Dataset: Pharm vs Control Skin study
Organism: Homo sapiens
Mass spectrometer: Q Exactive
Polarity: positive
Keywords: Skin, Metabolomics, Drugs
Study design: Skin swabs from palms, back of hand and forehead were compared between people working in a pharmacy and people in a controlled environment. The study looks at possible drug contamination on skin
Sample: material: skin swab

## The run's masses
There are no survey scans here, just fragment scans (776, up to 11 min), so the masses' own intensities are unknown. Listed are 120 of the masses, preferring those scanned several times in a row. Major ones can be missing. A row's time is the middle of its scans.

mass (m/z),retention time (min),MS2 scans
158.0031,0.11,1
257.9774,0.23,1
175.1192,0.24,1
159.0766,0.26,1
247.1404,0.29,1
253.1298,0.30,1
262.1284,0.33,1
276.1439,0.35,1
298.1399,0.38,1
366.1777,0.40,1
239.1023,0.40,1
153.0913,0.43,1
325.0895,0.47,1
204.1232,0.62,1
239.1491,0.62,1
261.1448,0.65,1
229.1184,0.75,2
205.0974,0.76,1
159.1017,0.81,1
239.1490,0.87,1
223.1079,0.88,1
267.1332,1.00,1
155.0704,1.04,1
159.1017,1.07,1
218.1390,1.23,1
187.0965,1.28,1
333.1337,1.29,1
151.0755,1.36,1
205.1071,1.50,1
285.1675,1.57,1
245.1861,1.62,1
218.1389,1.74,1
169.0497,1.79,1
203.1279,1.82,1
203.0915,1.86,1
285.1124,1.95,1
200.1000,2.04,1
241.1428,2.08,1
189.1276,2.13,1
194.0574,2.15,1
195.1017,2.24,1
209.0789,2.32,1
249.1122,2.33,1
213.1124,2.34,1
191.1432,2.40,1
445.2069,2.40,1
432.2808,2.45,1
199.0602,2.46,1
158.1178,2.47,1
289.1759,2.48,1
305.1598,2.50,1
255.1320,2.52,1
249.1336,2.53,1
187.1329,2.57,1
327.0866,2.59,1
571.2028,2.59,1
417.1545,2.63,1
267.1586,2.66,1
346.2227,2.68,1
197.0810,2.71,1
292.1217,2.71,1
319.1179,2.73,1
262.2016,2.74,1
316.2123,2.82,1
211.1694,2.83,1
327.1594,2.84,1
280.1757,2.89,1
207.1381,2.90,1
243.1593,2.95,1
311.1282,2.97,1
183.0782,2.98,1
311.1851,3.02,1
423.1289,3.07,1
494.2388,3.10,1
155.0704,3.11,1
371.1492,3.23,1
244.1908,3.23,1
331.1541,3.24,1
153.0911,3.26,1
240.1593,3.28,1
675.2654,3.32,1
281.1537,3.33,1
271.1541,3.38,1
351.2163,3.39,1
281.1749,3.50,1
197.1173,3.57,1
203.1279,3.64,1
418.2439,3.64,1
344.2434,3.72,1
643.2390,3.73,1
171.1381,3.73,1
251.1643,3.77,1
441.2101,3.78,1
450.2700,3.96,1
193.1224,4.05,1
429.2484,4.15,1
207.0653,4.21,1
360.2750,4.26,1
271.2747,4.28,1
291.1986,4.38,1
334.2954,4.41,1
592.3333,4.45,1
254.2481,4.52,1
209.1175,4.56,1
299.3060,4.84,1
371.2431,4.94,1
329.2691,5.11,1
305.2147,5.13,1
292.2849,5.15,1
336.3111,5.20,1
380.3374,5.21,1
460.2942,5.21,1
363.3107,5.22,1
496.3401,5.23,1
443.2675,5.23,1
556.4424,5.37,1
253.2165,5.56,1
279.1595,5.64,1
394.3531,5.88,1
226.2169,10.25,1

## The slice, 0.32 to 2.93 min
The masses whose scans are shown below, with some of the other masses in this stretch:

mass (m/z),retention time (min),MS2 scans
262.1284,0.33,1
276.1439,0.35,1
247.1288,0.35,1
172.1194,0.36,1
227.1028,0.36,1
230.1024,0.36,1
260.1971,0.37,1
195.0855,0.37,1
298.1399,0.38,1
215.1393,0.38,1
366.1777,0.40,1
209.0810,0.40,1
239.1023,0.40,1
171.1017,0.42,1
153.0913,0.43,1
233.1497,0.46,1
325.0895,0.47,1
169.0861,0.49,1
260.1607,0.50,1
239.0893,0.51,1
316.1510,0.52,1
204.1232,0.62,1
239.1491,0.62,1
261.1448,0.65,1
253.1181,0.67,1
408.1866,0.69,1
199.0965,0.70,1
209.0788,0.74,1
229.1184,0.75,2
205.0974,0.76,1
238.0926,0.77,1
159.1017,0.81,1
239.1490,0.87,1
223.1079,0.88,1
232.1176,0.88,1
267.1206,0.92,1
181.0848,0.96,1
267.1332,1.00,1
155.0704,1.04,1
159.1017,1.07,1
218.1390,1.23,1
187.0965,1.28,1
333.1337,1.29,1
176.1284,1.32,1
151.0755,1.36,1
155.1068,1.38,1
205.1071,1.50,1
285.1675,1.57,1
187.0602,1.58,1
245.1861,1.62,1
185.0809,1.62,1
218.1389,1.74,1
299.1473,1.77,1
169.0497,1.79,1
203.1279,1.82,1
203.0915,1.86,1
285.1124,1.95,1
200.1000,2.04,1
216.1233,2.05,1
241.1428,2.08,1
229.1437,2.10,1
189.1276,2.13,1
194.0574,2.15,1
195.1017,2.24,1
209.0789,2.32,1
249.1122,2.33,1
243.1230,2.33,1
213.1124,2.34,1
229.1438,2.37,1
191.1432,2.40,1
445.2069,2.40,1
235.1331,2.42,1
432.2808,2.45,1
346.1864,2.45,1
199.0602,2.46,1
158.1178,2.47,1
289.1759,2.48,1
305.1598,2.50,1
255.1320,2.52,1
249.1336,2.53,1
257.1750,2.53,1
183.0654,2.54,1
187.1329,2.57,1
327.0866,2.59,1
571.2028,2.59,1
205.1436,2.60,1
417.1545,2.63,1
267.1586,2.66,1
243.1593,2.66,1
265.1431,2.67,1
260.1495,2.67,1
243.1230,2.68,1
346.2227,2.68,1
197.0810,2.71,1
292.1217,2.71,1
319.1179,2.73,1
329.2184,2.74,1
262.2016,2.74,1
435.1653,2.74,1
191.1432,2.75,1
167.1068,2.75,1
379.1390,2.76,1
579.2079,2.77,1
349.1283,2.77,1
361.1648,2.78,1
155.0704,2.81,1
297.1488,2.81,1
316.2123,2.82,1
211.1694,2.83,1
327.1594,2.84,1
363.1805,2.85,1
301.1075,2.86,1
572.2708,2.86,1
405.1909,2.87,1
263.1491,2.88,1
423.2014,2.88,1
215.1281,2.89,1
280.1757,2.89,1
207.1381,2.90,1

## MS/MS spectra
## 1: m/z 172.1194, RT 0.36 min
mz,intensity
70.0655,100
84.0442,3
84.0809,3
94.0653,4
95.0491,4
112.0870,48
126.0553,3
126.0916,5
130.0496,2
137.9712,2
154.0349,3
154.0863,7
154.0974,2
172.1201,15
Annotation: Ion C6H14N5O+, likely [M+H]+ of C6H13N5O; structure open.
Fragment ions:
  172.1201 precursor
  112.0870 C5H10N3+ loss of CH4N2O
  70.0655 C4H8N+

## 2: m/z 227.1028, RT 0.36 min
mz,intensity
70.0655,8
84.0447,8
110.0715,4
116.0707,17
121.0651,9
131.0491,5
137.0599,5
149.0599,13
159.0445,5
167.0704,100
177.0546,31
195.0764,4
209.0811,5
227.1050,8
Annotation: Tentatively PyroGlu-Pro, O=C1CCC(C(=O)N2CCCC2C(=O)O)N1 or a related isomer (C10H14N2O4, [M+H]+). Likely class: Carboxylic acids and derivatives.
Fragment ions:
  227.1050 precursor
  167.0704 C9H11O3+ loss of CH4N2O
  149.0599 C9H9O2+ loss of CH6N2O2
  137.0599 C8H9O2+ loss of C2H6N2O2
  131.0491 C9H7O+
  121.0651 C8H9O+
  116.0707 C5H10NO2+
  84.0447 C4H6NO+
  70.0655 C4H8N+

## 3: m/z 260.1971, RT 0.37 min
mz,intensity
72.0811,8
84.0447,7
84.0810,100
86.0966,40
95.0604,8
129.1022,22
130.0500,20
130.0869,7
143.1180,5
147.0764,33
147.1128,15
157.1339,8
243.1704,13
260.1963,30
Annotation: Ion C12H26N3O3+, likely [M+H]+ of C12H25N3O3; structure open. Likely class: Carboxylic acids and derivatives.
Fragment ions:
  260.1963 precursor
  243.1704 C12H23N2O3+ loss of NH3
  157.1339 C8H17N2O+
  147.1128 C6H15N2O2+
  147.0764 C5H11N2O3+
  143.1180 C7H15N2O+
  130.0869 C6H12NO2+
  130.0500 C5H8NO3+
  129.1022 C6H13N2O+
  95.0604 C5H7N2+
  86.0966 C5H12N+
  84.0810 C5H10N+
  84.0447 C4H6NO+
  72.0811 C4H10N+
Structure candidates for C12H25N3O3 [M+H]+, most likely first:
  Lysyl-Isoleucine, CCC(C)C(NC(=O)C(N)CCCCN)C(=O)O, p=0.09
  isoleucyl-lysine, CCC(C)C(N)C(=O)NC(CCCCN)C(=O)O, p=0.05
  H-Lys-Leu-OH, CC(C)CC(NC(=O)C(N)CCCCN)C(=O)O, p=0.05
  6-amino-2-(2-aminohexanoylamino)hexanoic acid, CCCCC(N)C(=O)NC(CCCCN)C(=O)O, p=0.03
  something else, p=0.78

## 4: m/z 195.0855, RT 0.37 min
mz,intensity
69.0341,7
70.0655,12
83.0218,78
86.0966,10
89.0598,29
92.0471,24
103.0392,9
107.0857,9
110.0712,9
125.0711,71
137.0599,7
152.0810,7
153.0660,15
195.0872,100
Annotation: Low-mass fragments fit 125.0711 C6H9N2O+, 110.0712 C5H8N3+, 107.0857 C8H11+, 103.0392 C4H7O3+, 89.0598 C4H9O2+, 70.0655 C4H8N+. Formula: undetermined. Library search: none.

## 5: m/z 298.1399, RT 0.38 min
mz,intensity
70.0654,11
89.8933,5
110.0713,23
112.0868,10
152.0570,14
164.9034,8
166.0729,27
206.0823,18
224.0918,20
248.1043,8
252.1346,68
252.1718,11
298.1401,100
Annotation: Tentative composition C13H20N3O5+.
Fragment ions:
  298.1401 precursor
  252.1346 C12H18N3O3+ loss of CH2O2
  224.0918 C11H14NO4+ loss of C2H6N2O
  206.0823 C11H12NO3+ loss of C2H8N2O2
  166.0729 C8H10N2O2+•
  112.0868 C5H10N3+
  110.0713 C5H8N3+
  70.0654 C4H8N+
Structure candidates for C13H19N3O5 [M+H]+, most likely first:
  O=C(O)CCCCCC(=O)NC(Cc1cnc[nH]1)C(=O)O (in silico), p=0.16
  something else, p=0.84

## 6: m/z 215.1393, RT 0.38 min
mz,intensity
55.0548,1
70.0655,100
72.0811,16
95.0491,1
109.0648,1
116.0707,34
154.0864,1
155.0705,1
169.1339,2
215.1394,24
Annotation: Ion C10H19N2O3+, likely [M+H]+ of C10H18N2O3; structure open. Likely class: Carboxylic acids and derivatives.
Fragment ions:
  215.1394 precursor
  116.0707 C5H10NO2+ loss of C5H9NO
  72.0811 C4H10N+
  70.0655 C4H8N+
Structure candidates for C10H18N2O3 [M+H]+, most likely first:
  H-Pro-Val-OH, CC(C)C(NC(=O)C1CCCN1)C(=O)O, p=0.11
  something else, p=0.89

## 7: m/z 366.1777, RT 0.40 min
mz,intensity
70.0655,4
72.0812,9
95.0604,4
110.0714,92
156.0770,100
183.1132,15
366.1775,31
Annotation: Tentatively CC(C)C(NC(=O)C(N)CCC(=O)O)C(=O)NC(Cc1cnc[nH]1)C(=O)O or a related isomer (C16H25N5O6, [M+H-H2O]+).
Fragment ions:
  366.1775 precursor
  183.1132 C9H15N2O2+
  156.0770 C6H10N3O2+
  110.0714 C5H8N3+
  95.0604 C5H7N2+
  72.0812 C4H10N+
Structure candidates, most likely first:
  CC(C)C(NC(=O)C(N)CCC(=O)O)C(=O)NC(Cc1cnc[nH]1)C(=O)O as [M+H-H2O]+, p=0.41
  CC(C)C(NC(=O)C1CCC(=O)N1)C(=O)NC(Cc1cnc[nH]1)C(=O)O as [M+H]+ (in silico), p=0.06
  something else, p=0.53

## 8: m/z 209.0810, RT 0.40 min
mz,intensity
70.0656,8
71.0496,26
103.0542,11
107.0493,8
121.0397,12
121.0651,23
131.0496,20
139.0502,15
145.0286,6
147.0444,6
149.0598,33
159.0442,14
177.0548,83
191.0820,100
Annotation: Composition C11H13O4+; not identified further.
Fragment ions:
  177.0548 C10H9O3+ loss of CH4O
  159.0442 C10H7O2+
  149.0598 C9H9O2+ loss of C2H4O2
  147.0444 C9H7O2+ loss of C2H6O2
  145.0286 C9H5O2+
  131.0496 C9H7O+ loss of C2H6O3
  121.0651 C8H9O+ loss of C3H4O3
  107.0493 C7H7O+
  103.0542 C8H7+
  71.0496 C4H7O+

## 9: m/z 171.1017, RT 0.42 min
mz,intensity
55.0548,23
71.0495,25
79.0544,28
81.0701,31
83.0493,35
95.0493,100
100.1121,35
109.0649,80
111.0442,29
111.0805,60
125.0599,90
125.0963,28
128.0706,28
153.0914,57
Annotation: Mass differences fit H2O to 153.0914, CH2O2 to 125.0963, C2H6O to 125.0599, C2H4O2 to 111.0805. Low-mass fragments fit 153.0914 C9H13O2+, 128.0706 C6H10NO2+, 125.0963 C8H13O+, 125.0599 C7H9O2+, 111.0805 C7H11O+, 111.0442 C6H7O2+, 109.0649 C7H9O+, 95.0493 C6H7O+, 83.0493 C5H7O+, 81.0701 C6H9+, 79.0544 C6H7+, 71.0495 C4H7O+. Formula: undetermined. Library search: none.

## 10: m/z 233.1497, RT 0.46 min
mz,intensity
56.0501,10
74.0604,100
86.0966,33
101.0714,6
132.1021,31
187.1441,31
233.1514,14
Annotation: Ion C10H21N2O4+, likely [M+H]+ of C10H20N2O4; structure open. Likely class: Carboxylic acids and derivatives.
Fragment ions:
  233.1514 precursor
  187.1441 C9H19N2O2+ loss of CH2O2
  132.1021 C6H14NO2+
  101.0714 C4H9N2O+
  86.0966 C5H12N+
  74.0604 C3H8NO+
  56.0501 C3H6N+

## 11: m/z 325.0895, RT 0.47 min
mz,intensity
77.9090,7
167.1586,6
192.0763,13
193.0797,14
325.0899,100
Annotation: Composition C13H18NaO8+; not identified further. This ion alone may not settle the call.

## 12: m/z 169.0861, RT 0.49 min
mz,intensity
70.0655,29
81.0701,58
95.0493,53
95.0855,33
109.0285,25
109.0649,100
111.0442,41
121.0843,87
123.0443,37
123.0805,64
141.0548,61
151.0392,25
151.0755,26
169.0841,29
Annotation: Mass differences fit C2H4 to 141.0548, CH2O2 to 123.0805, C2H6O to 123.0443, C2H4O2 to 109.0649. Low-mass fragments fit 151.0755 C9H11O2+, 141.0548 C7H9O3+, 123.0805 C8H11O+, 123.0443 C7H7O2+, 111.0442 C6H7O2+, 109.0649 C7H9O+, 109.0285 C6H5O2+, 95.0855 C7H11+, 95.0493 C6H7O+, 81.0701 C6H9+. Formula: undetermined. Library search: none.

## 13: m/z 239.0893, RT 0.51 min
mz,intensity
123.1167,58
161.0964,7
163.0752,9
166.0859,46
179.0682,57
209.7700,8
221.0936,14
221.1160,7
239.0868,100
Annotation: Mass differences fit C2H4O2 to 179.0682. Formula: undetermined. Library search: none.

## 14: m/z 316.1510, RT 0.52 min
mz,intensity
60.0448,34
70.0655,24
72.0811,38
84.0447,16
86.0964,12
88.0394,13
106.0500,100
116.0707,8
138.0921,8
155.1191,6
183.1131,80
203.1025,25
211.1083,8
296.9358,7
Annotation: Ion C13H22N3O6+, likely [M+H]+ of C13H21N3O6; structure open. Likely class: Polypeptides.
Fragment ions:
  211.1083 C10H15N2O3+
  203.1025 C8H15N2O4+
  183.1131 C9H15N2O2+
  138.0921 C8H12NO+
  116.0707 C5H10NO2+
  106.0500 C3H8NO3+
  88.0394 C3H6NO2+
  86.0964 C5H12N+
  84.0447 C4H6NO+
  72.0811 C4H10N+
  70.0655 C4H8N+
  60.0448 C2H6NO+
Structure candidates, most likely first:
  Glu-Val-Ser, CC(C)C(NC(=O)C(N)CCC(=O)O)C(=O)NC(CO)C(=O)O as [M+H-H2O]+, p=0.17
  CC(C)C(NC(=O)C1CCC(=O)N1)C(=O)NC(CO)C(=O)O as [M+H]+ (in silico), p=0.05
  something else, p=0.78

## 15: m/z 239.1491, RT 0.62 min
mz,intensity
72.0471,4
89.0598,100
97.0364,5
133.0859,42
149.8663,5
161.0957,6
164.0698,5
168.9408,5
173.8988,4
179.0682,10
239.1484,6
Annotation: Tentatively pentaethylene glycol, OCCOCCOCCOCCOCCO (C10H22O6, [M+H]+).
Fragment ions:
  239.1484 precursor
  133.0859 C6H13O3+
  89.0598 C4H9O2+
Structure candidates for C10H22O6 [M+H]+, most likely first:
  pentaethylene glycol, OCCOCCOCCOCCOCCO, p=0.51
  something else, p=0.49

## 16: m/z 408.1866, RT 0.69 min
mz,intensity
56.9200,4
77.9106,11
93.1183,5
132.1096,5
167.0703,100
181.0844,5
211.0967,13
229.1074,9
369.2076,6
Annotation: Tentatively COc1cc(CC(O)CO)cc(OC)c1OC1OC(CO)C(O)C(O)C1O or a related isomer (C17H26O10, [M+NH4]+).
Fragment ions:
  229.1074 C11H17O5+
  211.0967 C11H15O4+
  167.0703 C9H11O3+

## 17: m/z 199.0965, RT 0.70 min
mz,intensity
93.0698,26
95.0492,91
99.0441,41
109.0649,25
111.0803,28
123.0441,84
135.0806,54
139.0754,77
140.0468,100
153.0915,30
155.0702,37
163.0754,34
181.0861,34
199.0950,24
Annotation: Ion C10H15O4+, likely [M+H]+ of C10H14O4; structure open. This scan alone may not settle the call.
Fragment ions:
  199.0950 precursor
  181.0861 C10H13O3+ loss of H2O
  163.0754 C10H11O2+ loss of 2 H2O
  155.0702 C8H11O3+ loss of C2H4O
  153.0915 C9H13O2+ loss of CH2O2
  140.0468 C7H8O3+•
  139.0754 C8H11O2+ loss of C2H4O2
  135.0806 C9H11O+ loss of CH2O2 + H2O
  123.0441 C7H7O2+ loss of C3H8O2
  111.0803 C7H11O+ loss of C3H4O3
  109.0649 C7H9O+ loss of C3H6O3
  99.0441 C5H7O2+
  95.0492 C6H7O+
  93.0698 C7H9+

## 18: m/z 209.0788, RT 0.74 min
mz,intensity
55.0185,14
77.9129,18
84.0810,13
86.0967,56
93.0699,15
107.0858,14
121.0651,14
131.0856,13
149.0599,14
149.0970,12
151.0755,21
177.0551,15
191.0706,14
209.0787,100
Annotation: Low-mass fragments fit 107.0858 C8H11+, 93.0699 C7H9+. Formula: undetermined. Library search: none.

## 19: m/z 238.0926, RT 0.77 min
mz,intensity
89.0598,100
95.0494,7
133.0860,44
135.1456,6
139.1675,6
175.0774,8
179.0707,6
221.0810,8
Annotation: Tentative composition C8H16NO7+. This ion alone may not settle the call.
Fragment ions:
  133.0860 C6H13O3+
  95.0494 C6H7O+
  89.0598 C4H9O2+

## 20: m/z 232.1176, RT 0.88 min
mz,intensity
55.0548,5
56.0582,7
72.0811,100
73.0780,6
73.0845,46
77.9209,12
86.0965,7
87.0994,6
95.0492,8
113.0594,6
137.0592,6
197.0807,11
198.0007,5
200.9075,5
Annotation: Ion C10H18NO5+, likely [M+H]+ of C10H17NO5; structure open. Likely class: Carboxylic acids and derivatives.
Fragment ions:
  197.0807 C10H13O4+ loss of H2O + NH3
  137.0592 C8H9O2+
  113.0594 C6H9O2+
  95.0492 C6H7O+
  86.0965 C5H12N+
  72.0811 C4H10N+
  55.0548 C4H7+

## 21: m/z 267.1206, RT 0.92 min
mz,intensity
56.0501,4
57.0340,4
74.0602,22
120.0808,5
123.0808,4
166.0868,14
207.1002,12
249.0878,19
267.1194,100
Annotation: Mass differences fit C2H4O2 to 207.1002. Low-mass fragments fit 123.0808 C8H11O+, 120.0808 C8H10N+, 74.0602 C3H8NO+, 57.0340 C3H5O+. Formula: undetermined. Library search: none.

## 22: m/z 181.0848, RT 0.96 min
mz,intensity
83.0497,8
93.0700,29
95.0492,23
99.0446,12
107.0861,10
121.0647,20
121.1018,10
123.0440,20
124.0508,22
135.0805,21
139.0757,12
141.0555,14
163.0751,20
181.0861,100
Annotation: Tentative composition C10H13O3+.
Fragment ions:
  181.0861 precursor
  163.0751 C10H11O2+ loss of H2O
  141.0555 C7H9O3+ loss of C3H4
  139.0757 C8H11O2+ loss of C2H2O
  135.0805 C9H11O+ loss of CH2O2
  123.0440 C7H7O2+ loss of C3H6O
  121.0647 C8H9O+ loss of C2H4O2
  107.0861 C8H11+ loss of C2H2O3
  99.0446 C5H7O2+ loss of C5H6O
  95.0492 C6H7O+ loss of C4H6O2
  93.0700 C7H9+ loss of C3H4O3
  83.0497 C5H7O+ loss of C5H6O2

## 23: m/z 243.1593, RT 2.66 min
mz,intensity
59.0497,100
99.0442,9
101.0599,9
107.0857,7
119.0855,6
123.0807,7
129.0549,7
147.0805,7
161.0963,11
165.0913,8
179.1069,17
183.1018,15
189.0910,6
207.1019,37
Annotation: Composition C13H23O4+; not identified further.
Fragment ions:
  183.1018 C10H15O3+ loss of C3H8O
  179.1069 C11H15O2+
  165.0913 C10H13O2+
  161.0963 C11H13O+
  147.0805 C10H11O+
  129.0549 C6H9O3+
  123.0807 C8H11O+
  119.0855 C9H11+
  107.0857 C8H11+
  101.0599 C5H9O2+
  99.0442 C5H7O2+
  59.0497 C3H7O+

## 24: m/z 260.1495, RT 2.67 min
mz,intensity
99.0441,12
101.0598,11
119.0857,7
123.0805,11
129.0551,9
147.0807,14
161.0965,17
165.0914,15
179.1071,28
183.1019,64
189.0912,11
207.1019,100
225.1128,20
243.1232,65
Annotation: Composition C12H22NO5+; not identified further.
Fragment ions:
  243.1232 C12H19O5+ loss of NH3
  225.1128 C12H17O4+ loss of H2O + NH3
  207.1019 C12H15O3+ loss of 2 H2O + NH3
  189.0912 C12H13O2+
  183.1019 C10H15O3+ loss of C2H7NO2
  179.1071 C11H15O2+
  165.0914 C10H13O2+
  161.0965 C11H13O+
  147.0807 C10H11O+
  129.0551 C6H9O3+
  123.0805 C8H11O+
  119.0857 C9H11+
  101.0598 C5H9O2+
  99.0441 C5H7O2+

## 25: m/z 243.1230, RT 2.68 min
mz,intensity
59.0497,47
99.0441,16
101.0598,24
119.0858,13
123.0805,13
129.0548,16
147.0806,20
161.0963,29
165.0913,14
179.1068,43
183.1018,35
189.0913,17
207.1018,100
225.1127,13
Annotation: Composition C12H19O5+; not identified further.
Fragment ions:
  225.1127 C12H17O4+ loss of H2O
  207.1018 C12H15O3+ loss of 2 H2O
  189.0913 C12H13O2+ loss of 3 H2O
  183.1018 C10H15O3+ loss of C2H4O2
  179.1068 C11H15O2+ loss of CH2O2 + H2O
  165.0913 C10H13O2+ loss of C2H6O3
  161.0963 C11H13O+
  147.0806 C10H11O+
  129.0548 C6H9O3+
  123.0805 C8H11O+
  119.0858 C9H11+
  101.0598 C5H9O2+
  99.0441 C5H7O2+
  59.0497 C3H7O+

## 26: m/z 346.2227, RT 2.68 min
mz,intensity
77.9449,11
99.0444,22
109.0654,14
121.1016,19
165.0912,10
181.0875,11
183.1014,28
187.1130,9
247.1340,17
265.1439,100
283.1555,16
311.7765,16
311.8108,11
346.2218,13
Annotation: Ion C17H32NO6+, likely [M+NH4]+ of C17H28O6; structure open.
Fragment ions:
  346.2218 precursor
  265.1439 C15H21O4+
  247.1340 C15H19O3+
  183.1014 C10H15O3+
  165.0912 C10H13O2+
  121.1016 C9H13+
  109.0654 C7H9O+
  99.0444 C5H7O2+

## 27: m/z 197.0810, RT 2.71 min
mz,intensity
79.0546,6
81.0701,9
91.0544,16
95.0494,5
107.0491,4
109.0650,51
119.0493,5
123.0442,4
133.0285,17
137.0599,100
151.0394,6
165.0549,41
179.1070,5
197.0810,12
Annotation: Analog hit: 1-(2-hydroxy-4,6-dimethoxyphenyl)-2-methoxyethan-1-one | COCC(=O)c1c(O)cc(OC)cc1OC | [M+H]+ | delta -30.0106 | -CH2O. 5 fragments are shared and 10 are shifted. Formula C10H12O4, [M+H]+. The formula is firmer than the structure.
Fragment ions:
  197.0810 precursor
  165.0549 C9H9O3+ loss of CH4O
  151.0394 C8H7O3+ loss of C2H6O
  137.0599 C8H9O2+ loss of C2H4O2
  133.0285 C8H5O2+
  123.0442 C7H7O2+ loss of C3H6O2
  109.0650 C7H9O+ loss of C3H4O3
  107.0491 C7H7O+ loss of C3H6O3
  95.0494 C6H7O+
  91.0544 C7H7+
  81.0701 C6H9+
  79.0546 C6H7+

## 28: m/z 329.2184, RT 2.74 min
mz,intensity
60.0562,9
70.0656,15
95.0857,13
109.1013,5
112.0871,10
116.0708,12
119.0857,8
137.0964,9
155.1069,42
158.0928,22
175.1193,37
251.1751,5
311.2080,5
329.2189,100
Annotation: Level 3: related to the [M+H]+ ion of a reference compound, CCCC=CC(=O)NC(CCCNC(=N)N)C(=O)O, with +C3H6O (+58.0419 Da). 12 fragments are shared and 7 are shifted. Formula C15H28N4O4, [M+H]+. Treat the relationship as a lead only.
Fragment ions:
  329.2189 precursor
  311.2080 C15H27N4O3+ loss of H2O
  251.1751 C14H23N2O2+ loss of CH6N2O2
  175.1193 C6H15N4O2+
  158.0928 C6H12N3O2+
  155.1069 C9H15O2+
  137.0964 C9H13O+
  116.0708 C5H10NO2+
  112.0871 C5H10N3+
  70.0656 C4H8N+

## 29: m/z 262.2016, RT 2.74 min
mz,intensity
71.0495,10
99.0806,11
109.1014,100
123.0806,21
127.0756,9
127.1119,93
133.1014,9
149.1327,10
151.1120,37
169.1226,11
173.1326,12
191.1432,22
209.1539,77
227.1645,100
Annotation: Ion C13H28NO4+, likely [M+NH4]+ of C13H24O4; structure open.
Fragment ions:
  227.1645 C13H23O3+ loss of H2O + NH3
  209.1539 C13H21O2+ loss of 2 H2O + NH3
  191.1432 C13H19O+
  173.1326 C13H17+
  169.1226 C10H17O2+
  151.1120 C10H15O+
  149.1327 C11H17+
  133.1014 C10H13+
  127.1119 C8H15O+
  127.0756 C7H11O2+
  123.0806 C8H11O+
  109.1014 C8H13+
  99.0806 C6H11O+
  71.0495 C4H7O+
Structure candidates for C13H24O4 [M+NH4]+, most likely first:
  CC(=O)CCC(O)C1(C)CCC(C(C)(C)O)O1, p=0.11
  something else, p=0.89

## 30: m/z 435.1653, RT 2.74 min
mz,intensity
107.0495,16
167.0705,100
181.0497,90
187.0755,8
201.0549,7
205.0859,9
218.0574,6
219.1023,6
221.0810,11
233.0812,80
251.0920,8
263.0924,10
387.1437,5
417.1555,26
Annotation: Ion C22H27O9+, likely [M+H]+ of C22H26O9; structure open. Likely class: Furanoid lignans.
Fragment ions:
  417.1555 C22H25O8+ loss of H2O
  387.1437 C21H23O7+ loss of CH4O2
  263.0924 C14H15O5+
  251.0920 C13H15O5+
  233.0812 C13H13O4+
  221.0810 C12H13O4+
  219.1023 C13H15O3+
  205.0859 C12H13O3+
  201.0549 C12H9O3+
  187.0755 C12H11O2+
  181.0497 C9H9O4+
  167.0705 C9H11O3+
  107.0495 C7H7O+
Structure candidates for C22H26O9 [M+H]+, most likely first:
  Ciwujiatone, COc1cc(C(=O)C2COC(c3cc(OC)c(O)c(OC)c3)C2CO)cc(OC)c1O, p=0.45
  COc1cc(C2OCC3C2COC3(O)c2cc(OC)c(O)c(OC)c2)cc(OC)c1O (in silico), p=0.03
  something else, p=0.52

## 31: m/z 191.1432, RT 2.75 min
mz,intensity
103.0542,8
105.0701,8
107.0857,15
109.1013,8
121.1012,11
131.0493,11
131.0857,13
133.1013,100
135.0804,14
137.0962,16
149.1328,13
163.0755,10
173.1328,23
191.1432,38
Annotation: Composition C13H19O+; not identified further.
Fragment ions:
  191.1432 precursor
  173.1328 C13H17+ loss of H2O
  149.1328 C11H17+ loss of C2H2O
  137.0962 C9H13O+ loss of C4H6
  135.0804 C9H11O+ loss of C4H8
  133.1013 C10H13+ loss of C3H6O
  131.0857 C10H11+ loss of C3H8O
  121.1012 C9H13+ loss of C4H6O
  109.1013 C8H13+ loss of C5H6O
  107.0857 C8H11+ loss of C5H8O
  105.0701 C8H9+ loss of C5H10O
  103.0542 C8H7+ loss of C5H12O

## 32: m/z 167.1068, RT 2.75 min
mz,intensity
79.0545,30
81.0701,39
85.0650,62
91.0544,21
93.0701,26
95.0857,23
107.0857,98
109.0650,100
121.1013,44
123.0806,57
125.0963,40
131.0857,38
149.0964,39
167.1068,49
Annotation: Composition C10H15O2+; not identified further.
Fragment ions:
  167.1068 precursor
  149.0964 C10H13O+ loss of H2O
  131.0857 C10H11+ loss of 2 H2O
  125.0963 C8H13O+ loss of C2H2O
  123.0806 C8H11O+ loss of C2H4O
  121.1013 C9H13+ loss of CH2O2
  109.0650 C7H9O+ loss of C3H6O
  107.0857 C8H11+ loss of C2H4O2
  95.0857 C7H11+ loss of C3H4O2
  93.0701 C7H9+ loss of C3H6O2
  91.0544 C7H7+ loss of C3H8O2
  85.0650 C5H9O+ loss of C5H6O
  81.0701 C6H9+ loss of C4H6O2
  79.0545 C6H7+ loss of C4H8O2

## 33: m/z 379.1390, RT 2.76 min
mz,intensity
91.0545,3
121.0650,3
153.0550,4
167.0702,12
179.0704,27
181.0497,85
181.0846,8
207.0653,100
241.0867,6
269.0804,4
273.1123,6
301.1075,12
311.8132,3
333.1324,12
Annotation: Ion C19H23O8+, likely [M+H]+ of C19H22O8; structure open.
Fragment ions:
  301.1075 C17H17O5+ loss of C2H6O3
  273.1123 C16H17O4+
  269.0804 C16H13O4+
  241.0867 C15H13O3+
  207.0653 C11H11O4+
  181.0497 C9H9O4+
  179.0704 C10H11O3+
  167.0702 C9H11O3+
Structure candidates for C19H22O8 [M+H]+, most likely first:
  COc1cc(C(=O)C(CO)c2cc(OC)c(O)c(OC)c2)cc(OC)c1O, p=0.19
  COc1cc(C(=O)C(CO)Oc2c(OC)cccc2OC)cc(OC)c1O, p=0.07
  something else, p=0.74

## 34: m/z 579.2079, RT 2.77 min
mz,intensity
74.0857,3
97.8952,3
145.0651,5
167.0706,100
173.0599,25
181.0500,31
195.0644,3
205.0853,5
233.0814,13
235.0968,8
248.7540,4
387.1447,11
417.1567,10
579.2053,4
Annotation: Composition C28H35O13+; not identified further. Likely class: Lignan glycosides.
Fragment ions:
  579.2053 precursor
  387.1447 C21H23O7+
  235.0968 C13H15O4+
  233.0814 C13H13O4+
  205.0853 C12H13O3+
  181.0500 C9H9O4+
  173.0599 C11H9O2+
  167.0706 C9H11O3+
  145.0651 C10H9O+
Structure candidates for C28H36O14 [M+H-H2O]+, most likely first:
  COc1cc(C2OCC3(OC4OC(CO)C(O)C(O)C4O)C(c4cc(OC)c(O)c(OC)c4)OCC23)cc(OC)c1O, p=0.15
  something else, p=0.85

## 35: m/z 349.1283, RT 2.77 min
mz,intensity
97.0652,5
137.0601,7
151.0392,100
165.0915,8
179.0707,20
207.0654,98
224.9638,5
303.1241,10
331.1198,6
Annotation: Ion C18H21O7+, likely [M+H]+ of C18H20O7; structure open.
Fragment ions:
  207.0654 C11H11O4+
  179.0707 C10H11O3+
  165.0915 C10H13O2+
  151.0392 C8H7O3+
  137.0601 C8H9O2+
  97.0652 C6H9O+
Structure candidates for C18H20O7 [M+H]+, most likely first:
  COc1cc(C(=O)C(CO)c2cc(OC)c(O)c(OC)c2)ccc1O, p=0.12
  something else, p=0.88

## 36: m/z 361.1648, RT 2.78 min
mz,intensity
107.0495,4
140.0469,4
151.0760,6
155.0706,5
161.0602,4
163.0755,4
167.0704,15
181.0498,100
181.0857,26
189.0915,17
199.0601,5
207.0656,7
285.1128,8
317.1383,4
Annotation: Ion C20H25O6+, likely [M+H]+ of C20H24O6; structure open.
Fragment ions:
  317.1383 C18H21O5+ loss of C2H4O
  285.1128 C17H17O4+ loss of C3H8O2
  207.0656 C11H11O4+
  199.0601 C9H11O5+
  189.0915 C12H13O2+
  181.0857 C10H13O3+
  181.0498 C9H9O4+
  167.0704 C9H11O3+
  163.0755 C10H11O2+
  161.0602 C10H9O2+
  155.0706 C8H11O3+
  151.0760 C9H11O2+
  107.0495 C7H7O+

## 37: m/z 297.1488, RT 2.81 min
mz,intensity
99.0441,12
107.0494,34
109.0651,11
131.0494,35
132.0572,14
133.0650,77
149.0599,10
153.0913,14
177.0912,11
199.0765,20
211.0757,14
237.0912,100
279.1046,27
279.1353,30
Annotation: Composition C19H21O3+; not identified further.
Fragment ions:
  237.0912 C16H13O2+ loss of C3H8O
  211.0757 C14H11O2+ loss of C5H10O
  199.0765 C13H11O2+ loss of C6H10O
  177.0912 C11H13O2+
  153.0913 C9H13O2+
  149.0599 C9H9O2+
  133.0650 C9H9O+
  132.0572 C9H8O+•
  131.0494 C9H7O+
  109.0651 C7H9O+
  107.0494 C7H7O+
  99.0441 C5H7O2+

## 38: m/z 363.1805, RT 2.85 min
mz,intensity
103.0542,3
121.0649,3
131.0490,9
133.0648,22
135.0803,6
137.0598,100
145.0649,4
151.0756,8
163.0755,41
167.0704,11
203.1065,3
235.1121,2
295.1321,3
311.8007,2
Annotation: Level 3: C20H26O6 | [M+H]+ | Secoisolariciresinol or isomer | COc1cc(CC(CO)C(CO)Cc2ccc(O)c(OC)c2)ccc1O. (Dibenzylbutane lignans).
Fragment ions:
  235.1121 C17H15O+
  203.1065 C13H15O2+
  163.0755 C10H11O2+
  151.0756 C9H11O2+
  145.0649 C10H9O+
  137.0598 C8H9O2+
  135.0803 C9H11O+
  133.0648 C9H9O+
  131.0490 C9H7O+
  103.0542 C8H7+

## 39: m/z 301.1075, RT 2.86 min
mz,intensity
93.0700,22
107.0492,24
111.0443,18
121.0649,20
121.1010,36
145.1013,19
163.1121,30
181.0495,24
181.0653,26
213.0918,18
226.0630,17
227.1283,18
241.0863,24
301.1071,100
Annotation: Tentative composition C17H17O5+.
Fragment ions:
  301.1071 precursor
  241.0863 C15H13O3+ loss of C2H4O2
  226.0630 C14H10O3+•
  213.0918 C14H13O2+ loss of C3H4O3
  181.0653 C13H9O+
  181.0495 C9H9O4+
  145.1013 C11H13+
  121.1010 C9H13+
  121.0649 C8H9O+
  111.0443 C6H7O2+
  107.0492 C7H7O+
  93.0700 C7H9+

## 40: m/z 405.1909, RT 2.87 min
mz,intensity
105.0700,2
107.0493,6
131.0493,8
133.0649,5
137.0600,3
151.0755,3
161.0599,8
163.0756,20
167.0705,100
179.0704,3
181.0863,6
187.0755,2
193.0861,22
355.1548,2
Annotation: Composition C22H29O7+; not identified further.
Fragment ions:
  193.0861 C11H13O3+
  181.0863 C10H13O3+
  167.0705 C9H11O3+
  163.0756 C10H11O2+
  161.0599 C10H9O2+
  133.0649 C9H9O+
  131.0493 C9H7O+
  107.0493 C7H7O+

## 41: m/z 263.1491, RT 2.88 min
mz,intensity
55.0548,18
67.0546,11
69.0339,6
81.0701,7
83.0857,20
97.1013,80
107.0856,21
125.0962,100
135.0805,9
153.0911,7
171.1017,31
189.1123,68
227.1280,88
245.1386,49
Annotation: Tentative: MG 9:1;O2 (C12H22O6, [M+H]+). Compound class: monoacylglycerol.
Fragment ions:
  245.1386 C12H21O5+ loss of H2O
  227.1280 C12H19O4+ loss of 2 H2O
  189.1123 C9H17O4+ loss of C3H6O2
  171.1017 C9H15O3+ loss of C3H8O3
  153.0911 C9H13O2+
  135.0805 C9H11O+
  125.0962 C8H13O+
  107.0856 C8H11+
  97.1013 C7H13+
  83.0857 C6H11+
  81.0701 C6H9+
  69.0339 C4H5O+
  67.0546 C5H7+
  55.0548 C4H7+

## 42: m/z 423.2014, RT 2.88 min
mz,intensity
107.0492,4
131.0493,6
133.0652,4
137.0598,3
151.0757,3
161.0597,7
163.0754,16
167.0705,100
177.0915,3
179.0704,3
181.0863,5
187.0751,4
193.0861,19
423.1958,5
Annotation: Tentatively 5,5'-Dimethoxysecoisolariciresinol, COc1cc(CC(CO)C(CO)Cc2cc(OC)c(O)c(OC)c2)cc(OC)c1O (C22H30O8, [M+H]+). Likely class: Dibenzylbutane lignans.
Fragment ions:
  193.0861 C11H13O3+
  181.0863 C10H13O3+
  167.0705 C9H11O3+
  163.0754 C10H11O2+
  161.0597 C10H9O2+
  133.0652 C9H9O+
  131.0493 C9H7O+
Structure candidates for C22H30O8 [M+H]+, most likely first:
  5,5'-Dimethoxysecoisolariciresinol, COc1cc(CC(CO)C(CO)Cc2cc(OC)c(O)c(OC)c2)cc(OC)c1O, p=0.56
  COc1cc(CC(O)C(O)CC(O)CCc2cc(OC)c(O)c(OC)c2)ccc1O, p=0.04
  something else, p=0.40

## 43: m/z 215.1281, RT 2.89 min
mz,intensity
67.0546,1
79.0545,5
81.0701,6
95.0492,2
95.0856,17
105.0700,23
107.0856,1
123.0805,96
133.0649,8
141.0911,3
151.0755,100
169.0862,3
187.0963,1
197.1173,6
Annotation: Composition C11H19O4+; not identified further. Likely class: Fatty Acyls.
Fragment ions:
  197.1173 C11H17O3+ loss of H2O
  151.0755 C9H11O2+
  133.0649 C9H9O+
  123.0805 C8H11O+ loss of C3H8O3
  105.0700 C8H9+
  95.0856 C7H11+
  81.0701 C6H9+
  79.0545 C6H7+

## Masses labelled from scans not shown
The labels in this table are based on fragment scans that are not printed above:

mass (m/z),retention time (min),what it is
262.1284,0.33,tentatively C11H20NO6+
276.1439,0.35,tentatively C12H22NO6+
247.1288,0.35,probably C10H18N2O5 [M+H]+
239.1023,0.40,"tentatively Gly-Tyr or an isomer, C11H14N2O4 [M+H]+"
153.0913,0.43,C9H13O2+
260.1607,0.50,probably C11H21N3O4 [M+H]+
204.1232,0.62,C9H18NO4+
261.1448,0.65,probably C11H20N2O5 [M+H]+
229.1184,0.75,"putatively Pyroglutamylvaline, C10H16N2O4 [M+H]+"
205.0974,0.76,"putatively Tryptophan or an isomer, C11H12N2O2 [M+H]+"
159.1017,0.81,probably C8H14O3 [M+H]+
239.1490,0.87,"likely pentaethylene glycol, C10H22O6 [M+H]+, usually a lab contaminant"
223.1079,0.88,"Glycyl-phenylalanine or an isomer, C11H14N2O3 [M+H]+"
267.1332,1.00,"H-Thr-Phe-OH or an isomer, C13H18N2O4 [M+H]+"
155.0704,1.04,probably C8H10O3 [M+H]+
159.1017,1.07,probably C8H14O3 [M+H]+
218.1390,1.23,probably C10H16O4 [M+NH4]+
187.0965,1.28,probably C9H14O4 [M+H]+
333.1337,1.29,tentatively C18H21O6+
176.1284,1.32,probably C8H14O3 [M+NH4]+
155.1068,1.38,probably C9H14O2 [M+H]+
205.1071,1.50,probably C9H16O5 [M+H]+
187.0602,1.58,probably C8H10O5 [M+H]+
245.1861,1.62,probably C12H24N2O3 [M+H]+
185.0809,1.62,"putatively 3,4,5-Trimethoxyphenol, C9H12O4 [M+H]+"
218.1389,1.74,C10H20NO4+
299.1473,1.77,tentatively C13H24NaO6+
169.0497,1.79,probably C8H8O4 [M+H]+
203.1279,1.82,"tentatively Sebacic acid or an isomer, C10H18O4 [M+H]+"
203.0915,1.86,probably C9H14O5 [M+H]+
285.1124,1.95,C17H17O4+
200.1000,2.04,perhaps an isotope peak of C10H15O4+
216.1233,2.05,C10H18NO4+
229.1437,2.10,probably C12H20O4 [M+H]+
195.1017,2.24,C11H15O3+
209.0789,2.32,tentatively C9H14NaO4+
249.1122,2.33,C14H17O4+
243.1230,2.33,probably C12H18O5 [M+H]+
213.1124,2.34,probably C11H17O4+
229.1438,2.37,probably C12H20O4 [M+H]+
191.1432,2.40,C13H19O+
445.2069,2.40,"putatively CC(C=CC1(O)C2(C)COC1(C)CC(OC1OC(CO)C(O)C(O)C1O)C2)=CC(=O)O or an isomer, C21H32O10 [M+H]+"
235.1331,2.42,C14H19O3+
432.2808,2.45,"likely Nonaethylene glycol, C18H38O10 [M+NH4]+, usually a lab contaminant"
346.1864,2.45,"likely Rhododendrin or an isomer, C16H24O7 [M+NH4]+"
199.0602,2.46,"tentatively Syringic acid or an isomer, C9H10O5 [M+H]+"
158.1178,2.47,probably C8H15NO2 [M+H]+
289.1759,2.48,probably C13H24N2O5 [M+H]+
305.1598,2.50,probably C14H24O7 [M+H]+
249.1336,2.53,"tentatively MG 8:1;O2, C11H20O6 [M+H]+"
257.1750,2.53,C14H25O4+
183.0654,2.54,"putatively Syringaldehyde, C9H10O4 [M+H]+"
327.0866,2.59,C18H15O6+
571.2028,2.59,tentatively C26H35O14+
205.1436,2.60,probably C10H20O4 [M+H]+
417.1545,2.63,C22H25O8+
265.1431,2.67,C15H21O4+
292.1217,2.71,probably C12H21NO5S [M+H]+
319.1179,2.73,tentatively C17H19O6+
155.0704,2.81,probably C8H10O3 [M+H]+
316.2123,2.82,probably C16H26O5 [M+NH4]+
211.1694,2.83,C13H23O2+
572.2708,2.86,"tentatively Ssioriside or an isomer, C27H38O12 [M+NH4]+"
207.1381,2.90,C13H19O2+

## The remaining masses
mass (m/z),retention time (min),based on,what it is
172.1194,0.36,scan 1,probably C6H13N5O [M+H]+
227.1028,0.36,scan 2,"tentatively PyroGlu-Pro or an isomer, C10H14N2O4 [M+H]+"
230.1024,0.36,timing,probably [M+H-NH3]+ of the molecule that gives 247.1288 (C10H18N2O5)
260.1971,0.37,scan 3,probably C12H25N3O3 [M+H]+
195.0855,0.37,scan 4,unassigned
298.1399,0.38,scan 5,tentatively C13H20N3O5+
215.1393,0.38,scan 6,probably C10H18N2O3 [M+H]+
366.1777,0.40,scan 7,"tentatively CC(C)C(NC(=O)C(N)CCC(=O)O)C(=O)NC(Cc1cnc[nH]1)C(=O)O or an isomer, C16H25N5O6 [M+H-H2O]+"
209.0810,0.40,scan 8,C11H13O4+
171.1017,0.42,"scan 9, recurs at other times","unassigned (perhaps background, or a peak's tail)"
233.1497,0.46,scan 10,probably C10H20N2O4 [M+H]+
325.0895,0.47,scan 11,probably C13H18NaO8+
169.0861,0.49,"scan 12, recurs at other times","unassigned (perhaps background, or a peak's tail)"
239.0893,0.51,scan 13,unassigned
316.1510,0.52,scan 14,probably C13H21N3O6 [M+H]+
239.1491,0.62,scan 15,"tentatively pentaethylene glycol, C10H22O6 [M+H]+, usually a lab contaminant"
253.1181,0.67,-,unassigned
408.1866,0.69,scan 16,"tentatively COc1cc(CC(O)CO)cc(OC)c1OC1OC(CO)C(O)C(O)C1O or an isomer, C17H26O10 [M+NH4]+"
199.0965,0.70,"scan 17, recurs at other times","probably C10H14O4 [M+H]+ (perhaps background, or a peak's tail)"
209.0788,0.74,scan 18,unassigned
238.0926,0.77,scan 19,tentatively C8H16NO7+
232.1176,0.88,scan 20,probably C10H17NO5 [M+H]+
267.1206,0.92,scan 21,unassigned
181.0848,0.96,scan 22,tentatively C10H13O3+
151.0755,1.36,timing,probably [M+H-2H2O]+ of the molecule that gives 187.0965 (C9H14O4)
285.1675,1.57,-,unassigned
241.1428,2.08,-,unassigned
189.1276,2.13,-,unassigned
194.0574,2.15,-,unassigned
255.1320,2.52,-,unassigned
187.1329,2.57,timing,probably [M+H-H2O]+ of the molecule that gives 205.1436 (C10H20O4)
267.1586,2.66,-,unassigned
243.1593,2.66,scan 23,C13H23O4+
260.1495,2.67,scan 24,C12H22NO5+
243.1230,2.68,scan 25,C12H19O5+
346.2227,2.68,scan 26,probably C17H28O6 [M+NH4]+
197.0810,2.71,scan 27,probably C10H12O4 [M+H]+
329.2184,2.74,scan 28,probably C15H28N4O4 [M+H]+
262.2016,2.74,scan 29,probably C13H24O4 [M+NH4]+
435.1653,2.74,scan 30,probably C22H26O9 [M+H]+
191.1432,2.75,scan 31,C13H19O+
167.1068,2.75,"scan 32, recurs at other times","C10H15O2+ (perhaps background, or a peak's tail)"
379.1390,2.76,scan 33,probably C19H22O8 [M+H]+
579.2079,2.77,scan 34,C28H35O13+
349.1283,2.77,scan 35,probably C18H20O7 [M+H]+
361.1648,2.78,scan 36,probably C20H24O6 [M+H]+
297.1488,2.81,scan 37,C19H21O3+
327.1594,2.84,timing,probably [M+H-2H2O]+ of the molecule that gives 363.1805 (tentatively Secoisolariciresinol or an isomer)
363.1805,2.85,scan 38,"tentatively Secoisolariciresinol or an isomer, C20H26O6 [M+H]+"
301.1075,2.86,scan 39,tentatively C17H17O5+
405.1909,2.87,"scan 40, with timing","probably [M+H-H2O]+ of the molecule that gives 423.2014 (tentatively 5,5'-Dimethoxysecoisolariciresinol)"
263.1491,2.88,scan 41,"tentatively MG 9:1;O2 or an isomer, C12H22O6 [M+H]+"
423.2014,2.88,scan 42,"tentatively 5,5'-Dimethoxysecoisolariciresinol, C22H30O8 [M+H]+"
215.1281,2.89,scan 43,C11H19O4+
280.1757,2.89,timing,probably [M+NH4]+ of the molecule that gives 263.1491 (tentatively MG 9:1;O2 or an isomer)

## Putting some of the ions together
- At 0.35 min, 2 masses probably come from one molecule, C10H18N2O5: 247.1288 [M+H]+ and 230.1024 [M+H-NH3]+.
- At 1.28 min, 2 masses probably come from one molecule, C9H14O4: 187.0965 [M+H]+ and 151.0755 [M+H-2H2O]+.
- At 2.60 min, 2 masses probably come from one molecule, C10H20O4: 205.1436 [M+H]+ and 187.1329 [M+H-H2O]+.
- At 2.85 min, 2 masses probably come from one molecule, tentatively Secoisolariciresinol or an isomer (C20H26O6): 363.1805 [M+H]+ and 327.1594 [M+H-2H2O]+.
- At 2.88 min, 2 masses probably come from one molecule, tentatively MG 9:1;O2 or an isomer (C12H22O6): 263.1491 [M+H]+ and 280.1757 [M+NH4]+.
- At 2.88 min, 2 masses probably come from one molecule, tentatively 5,5'-Dimethoxysecoisolariciresinol (C22H30O8): 423.2014 [M+H]+ and 405.1909 [M+H-H2O]+.